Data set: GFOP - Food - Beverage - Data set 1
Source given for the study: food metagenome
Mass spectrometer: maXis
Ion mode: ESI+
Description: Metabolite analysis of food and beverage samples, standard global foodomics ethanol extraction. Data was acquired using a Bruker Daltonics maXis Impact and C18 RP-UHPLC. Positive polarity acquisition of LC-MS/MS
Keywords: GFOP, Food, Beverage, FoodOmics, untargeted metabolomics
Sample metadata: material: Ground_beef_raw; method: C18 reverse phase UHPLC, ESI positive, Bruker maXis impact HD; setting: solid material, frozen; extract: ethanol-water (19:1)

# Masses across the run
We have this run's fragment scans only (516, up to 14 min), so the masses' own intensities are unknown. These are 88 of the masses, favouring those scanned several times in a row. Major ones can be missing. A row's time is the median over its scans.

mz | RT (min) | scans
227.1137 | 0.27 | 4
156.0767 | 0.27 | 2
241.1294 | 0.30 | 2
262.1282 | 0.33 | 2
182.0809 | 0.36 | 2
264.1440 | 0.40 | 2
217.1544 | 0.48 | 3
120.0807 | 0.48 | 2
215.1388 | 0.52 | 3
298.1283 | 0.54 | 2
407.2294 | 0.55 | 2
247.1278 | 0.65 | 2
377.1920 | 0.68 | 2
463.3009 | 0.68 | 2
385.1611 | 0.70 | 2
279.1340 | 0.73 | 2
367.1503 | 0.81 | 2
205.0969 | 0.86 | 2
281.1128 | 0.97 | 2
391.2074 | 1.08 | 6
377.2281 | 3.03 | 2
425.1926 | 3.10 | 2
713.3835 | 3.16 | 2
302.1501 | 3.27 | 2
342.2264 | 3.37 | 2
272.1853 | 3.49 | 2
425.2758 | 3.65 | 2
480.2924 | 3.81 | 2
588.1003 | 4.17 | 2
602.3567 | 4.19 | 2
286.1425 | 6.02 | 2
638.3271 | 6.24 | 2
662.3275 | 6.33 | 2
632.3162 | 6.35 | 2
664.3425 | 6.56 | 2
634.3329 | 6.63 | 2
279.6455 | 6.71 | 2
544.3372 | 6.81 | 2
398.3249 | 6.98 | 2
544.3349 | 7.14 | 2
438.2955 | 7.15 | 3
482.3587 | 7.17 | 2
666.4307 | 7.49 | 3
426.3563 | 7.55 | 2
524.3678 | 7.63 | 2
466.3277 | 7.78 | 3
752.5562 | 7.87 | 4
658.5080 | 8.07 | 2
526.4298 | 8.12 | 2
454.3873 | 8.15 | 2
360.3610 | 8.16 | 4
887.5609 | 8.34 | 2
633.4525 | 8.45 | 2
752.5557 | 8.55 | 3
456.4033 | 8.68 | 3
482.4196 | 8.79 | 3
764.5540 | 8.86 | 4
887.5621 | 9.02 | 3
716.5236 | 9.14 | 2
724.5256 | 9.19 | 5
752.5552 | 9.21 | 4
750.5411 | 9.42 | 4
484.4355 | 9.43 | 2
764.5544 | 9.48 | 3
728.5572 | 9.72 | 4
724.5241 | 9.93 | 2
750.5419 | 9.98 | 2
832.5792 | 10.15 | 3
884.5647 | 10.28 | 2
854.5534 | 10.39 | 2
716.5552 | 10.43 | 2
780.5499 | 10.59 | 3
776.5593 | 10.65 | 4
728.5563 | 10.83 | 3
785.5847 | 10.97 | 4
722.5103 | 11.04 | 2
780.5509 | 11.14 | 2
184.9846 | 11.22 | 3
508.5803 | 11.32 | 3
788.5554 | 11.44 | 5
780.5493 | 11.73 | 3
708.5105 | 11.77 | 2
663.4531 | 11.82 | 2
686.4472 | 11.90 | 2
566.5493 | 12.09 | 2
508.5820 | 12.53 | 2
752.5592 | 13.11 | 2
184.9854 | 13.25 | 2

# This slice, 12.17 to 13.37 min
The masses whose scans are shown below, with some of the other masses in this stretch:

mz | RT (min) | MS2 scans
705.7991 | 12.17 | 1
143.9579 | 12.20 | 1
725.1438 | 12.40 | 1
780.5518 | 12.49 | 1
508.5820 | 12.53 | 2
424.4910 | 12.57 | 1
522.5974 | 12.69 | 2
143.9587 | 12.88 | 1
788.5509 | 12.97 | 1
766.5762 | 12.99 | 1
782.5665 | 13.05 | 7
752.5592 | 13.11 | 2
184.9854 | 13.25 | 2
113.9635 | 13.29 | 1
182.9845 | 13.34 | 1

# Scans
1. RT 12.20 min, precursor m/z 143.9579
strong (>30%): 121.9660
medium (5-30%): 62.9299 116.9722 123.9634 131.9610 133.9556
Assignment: Reads as inorganic or metal-containing ion.

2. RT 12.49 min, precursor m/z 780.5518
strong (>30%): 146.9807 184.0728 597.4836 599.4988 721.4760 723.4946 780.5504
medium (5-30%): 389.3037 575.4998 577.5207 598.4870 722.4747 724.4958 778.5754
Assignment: Tentatively the lipid PC 34:2 (C42H80NO8P, [M+Na]+).
Peaks: m/z 146.9807 C2H5NaO4P+; m/z 721.4760 C39H71NaO8P+ (loss of C3H9N); m/z 722.4747 C38H70NNaO8P+ (loss of C4H10); m/z 723.4946 C39H73NaO8P+ (loss of C3H7N); m/z 780.5504 C42H80NNaO8P+ precursor

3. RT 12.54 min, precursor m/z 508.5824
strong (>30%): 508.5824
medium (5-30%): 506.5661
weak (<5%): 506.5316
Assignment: Tentative composition C35H74N+.

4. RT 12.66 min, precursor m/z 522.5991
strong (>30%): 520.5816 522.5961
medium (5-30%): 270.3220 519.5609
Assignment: Composition C36H76N+; not identified further.

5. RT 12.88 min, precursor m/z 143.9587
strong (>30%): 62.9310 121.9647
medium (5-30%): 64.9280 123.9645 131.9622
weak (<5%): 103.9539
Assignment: Reads as inorganic or metal-containing ion.

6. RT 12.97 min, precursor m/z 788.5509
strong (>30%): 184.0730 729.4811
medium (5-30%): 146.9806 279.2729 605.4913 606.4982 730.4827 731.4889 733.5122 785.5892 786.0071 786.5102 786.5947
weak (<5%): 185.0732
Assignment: Tentative composition C44H80NNaO7P+. Class: Glycerophospholipids.
Peaks: m/z 146.9806 C2H5NaO4P+; m/z 729.4811 C41H71NaO7P+ (loss of C3H9N)

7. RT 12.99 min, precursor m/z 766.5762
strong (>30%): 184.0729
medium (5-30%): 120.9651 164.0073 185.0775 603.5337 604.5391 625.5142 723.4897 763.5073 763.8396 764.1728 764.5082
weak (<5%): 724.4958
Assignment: Tentative composition C44H81NO7P+. Class: Glycerophospholipids.
Peaks: m/z 603.5337 C39H71O4+

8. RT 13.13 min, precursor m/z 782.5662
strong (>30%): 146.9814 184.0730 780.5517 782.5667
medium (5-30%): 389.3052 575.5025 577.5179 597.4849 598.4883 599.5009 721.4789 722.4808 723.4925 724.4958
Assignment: Tentative composition C42H82NNaO8P+. Class: Glycerophospholipids.
Peaks: m/z 146.9814 C2H5NaO4P+; m/z 723.4925 C39H73NaO8P+ (loss of C3H9N); m/z 782.5667 C42H82NNaO8P+ precursor

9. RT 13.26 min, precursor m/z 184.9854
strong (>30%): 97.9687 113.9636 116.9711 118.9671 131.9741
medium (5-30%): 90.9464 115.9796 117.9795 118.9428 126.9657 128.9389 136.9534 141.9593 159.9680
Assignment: Reads as inorganic or metal-containing ion. This scan alone may not settle the call.

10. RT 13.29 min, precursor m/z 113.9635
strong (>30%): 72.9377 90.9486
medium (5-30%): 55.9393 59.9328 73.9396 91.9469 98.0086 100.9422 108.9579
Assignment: Reads as inorganic or metal-containing ion.

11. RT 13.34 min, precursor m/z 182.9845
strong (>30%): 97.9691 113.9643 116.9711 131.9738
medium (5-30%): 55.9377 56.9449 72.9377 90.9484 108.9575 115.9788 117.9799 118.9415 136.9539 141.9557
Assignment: Reads as inorganic or metal-containing ion.

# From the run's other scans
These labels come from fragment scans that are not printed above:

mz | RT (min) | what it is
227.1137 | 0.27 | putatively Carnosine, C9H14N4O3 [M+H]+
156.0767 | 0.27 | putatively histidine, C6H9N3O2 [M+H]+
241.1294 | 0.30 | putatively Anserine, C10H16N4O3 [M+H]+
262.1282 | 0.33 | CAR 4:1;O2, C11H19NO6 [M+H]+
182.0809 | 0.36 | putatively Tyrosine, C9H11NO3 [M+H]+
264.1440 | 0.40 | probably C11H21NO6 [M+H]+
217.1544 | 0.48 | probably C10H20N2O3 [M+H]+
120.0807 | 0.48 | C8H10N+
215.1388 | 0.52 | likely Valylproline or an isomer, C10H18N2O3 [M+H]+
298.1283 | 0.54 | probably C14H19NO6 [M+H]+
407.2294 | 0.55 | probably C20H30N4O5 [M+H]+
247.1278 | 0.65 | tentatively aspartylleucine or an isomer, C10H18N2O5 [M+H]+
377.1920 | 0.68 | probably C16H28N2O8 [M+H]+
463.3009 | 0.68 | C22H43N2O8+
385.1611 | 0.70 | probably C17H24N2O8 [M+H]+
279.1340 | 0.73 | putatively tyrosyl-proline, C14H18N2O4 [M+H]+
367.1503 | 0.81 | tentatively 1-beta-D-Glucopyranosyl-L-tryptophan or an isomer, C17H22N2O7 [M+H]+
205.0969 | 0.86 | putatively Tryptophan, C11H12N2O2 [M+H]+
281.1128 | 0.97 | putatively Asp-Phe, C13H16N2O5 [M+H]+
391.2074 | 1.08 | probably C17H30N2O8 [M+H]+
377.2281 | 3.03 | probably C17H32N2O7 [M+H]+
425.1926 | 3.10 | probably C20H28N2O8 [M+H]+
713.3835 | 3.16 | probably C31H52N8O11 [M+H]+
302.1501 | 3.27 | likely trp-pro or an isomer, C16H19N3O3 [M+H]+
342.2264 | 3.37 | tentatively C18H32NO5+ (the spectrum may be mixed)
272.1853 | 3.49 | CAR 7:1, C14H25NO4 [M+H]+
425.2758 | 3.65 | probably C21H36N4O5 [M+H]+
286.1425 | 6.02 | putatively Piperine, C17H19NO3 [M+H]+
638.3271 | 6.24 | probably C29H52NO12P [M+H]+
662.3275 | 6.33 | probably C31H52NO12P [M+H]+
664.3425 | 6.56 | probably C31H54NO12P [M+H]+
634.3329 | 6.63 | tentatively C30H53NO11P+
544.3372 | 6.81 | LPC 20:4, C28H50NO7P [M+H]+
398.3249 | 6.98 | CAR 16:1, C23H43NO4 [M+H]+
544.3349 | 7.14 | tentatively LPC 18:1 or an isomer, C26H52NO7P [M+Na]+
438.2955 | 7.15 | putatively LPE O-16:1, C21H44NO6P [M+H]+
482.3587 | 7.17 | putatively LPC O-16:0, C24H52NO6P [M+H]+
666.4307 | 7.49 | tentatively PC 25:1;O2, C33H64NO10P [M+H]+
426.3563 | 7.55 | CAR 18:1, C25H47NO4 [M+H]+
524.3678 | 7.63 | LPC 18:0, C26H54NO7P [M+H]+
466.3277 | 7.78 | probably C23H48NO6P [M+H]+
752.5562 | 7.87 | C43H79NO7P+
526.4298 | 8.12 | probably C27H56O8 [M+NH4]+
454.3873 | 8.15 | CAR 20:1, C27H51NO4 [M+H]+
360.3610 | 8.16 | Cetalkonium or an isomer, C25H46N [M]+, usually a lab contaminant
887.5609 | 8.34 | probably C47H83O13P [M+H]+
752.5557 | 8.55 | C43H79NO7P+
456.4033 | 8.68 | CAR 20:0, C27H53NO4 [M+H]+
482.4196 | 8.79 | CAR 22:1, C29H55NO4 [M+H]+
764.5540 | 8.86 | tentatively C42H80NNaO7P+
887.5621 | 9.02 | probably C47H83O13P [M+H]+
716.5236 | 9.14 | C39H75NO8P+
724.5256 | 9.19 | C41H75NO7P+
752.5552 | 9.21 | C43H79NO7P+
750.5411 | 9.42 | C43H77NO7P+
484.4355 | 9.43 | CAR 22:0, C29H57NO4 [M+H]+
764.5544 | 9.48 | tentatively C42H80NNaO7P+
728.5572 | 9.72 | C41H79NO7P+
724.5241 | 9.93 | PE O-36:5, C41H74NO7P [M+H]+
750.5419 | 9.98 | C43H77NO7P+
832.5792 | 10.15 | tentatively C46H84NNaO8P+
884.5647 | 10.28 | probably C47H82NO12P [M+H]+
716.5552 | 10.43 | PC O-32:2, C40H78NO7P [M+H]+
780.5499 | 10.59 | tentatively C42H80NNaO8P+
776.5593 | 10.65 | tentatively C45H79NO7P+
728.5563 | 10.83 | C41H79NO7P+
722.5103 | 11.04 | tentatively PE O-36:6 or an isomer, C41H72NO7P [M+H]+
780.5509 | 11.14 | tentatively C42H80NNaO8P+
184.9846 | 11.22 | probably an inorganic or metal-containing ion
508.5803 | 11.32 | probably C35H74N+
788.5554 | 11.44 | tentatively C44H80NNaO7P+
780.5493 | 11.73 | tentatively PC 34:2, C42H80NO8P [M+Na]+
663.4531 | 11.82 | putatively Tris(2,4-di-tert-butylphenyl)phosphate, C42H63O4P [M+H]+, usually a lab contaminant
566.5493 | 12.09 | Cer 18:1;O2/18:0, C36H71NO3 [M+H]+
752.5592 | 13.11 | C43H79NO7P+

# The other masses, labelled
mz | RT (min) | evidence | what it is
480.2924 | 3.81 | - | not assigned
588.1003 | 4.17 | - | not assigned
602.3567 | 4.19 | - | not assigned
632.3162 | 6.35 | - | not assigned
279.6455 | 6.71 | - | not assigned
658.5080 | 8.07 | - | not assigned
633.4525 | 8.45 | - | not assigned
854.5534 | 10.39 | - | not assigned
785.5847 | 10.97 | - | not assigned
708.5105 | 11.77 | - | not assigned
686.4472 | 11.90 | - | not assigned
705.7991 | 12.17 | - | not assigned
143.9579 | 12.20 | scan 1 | probably an inorganic or metal-containing ion
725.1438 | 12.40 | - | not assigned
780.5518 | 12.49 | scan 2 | tentatively PC 34:2, C42H80NO8P [M+Na]+
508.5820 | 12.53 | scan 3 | tentatively C35H74N+
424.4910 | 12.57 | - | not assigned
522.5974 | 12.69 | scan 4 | probably C36H76N+
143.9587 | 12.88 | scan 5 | probably an inorganic or metal-containing ion
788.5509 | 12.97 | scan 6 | tentatively C44H80NNaO7P+
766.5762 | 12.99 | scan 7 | tentatively C44H81NO7P+
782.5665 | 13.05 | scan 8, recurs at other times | tentatively C42H82NNaO8P+ (perhaps background, or a peak's tail)
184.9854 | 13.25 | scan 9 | probably an inorganic or metal-containing ion
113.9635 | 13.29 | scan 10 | probably an inorganic or metal-containing ion
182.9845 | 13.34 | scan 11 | probably an inorganic or metal-containing ion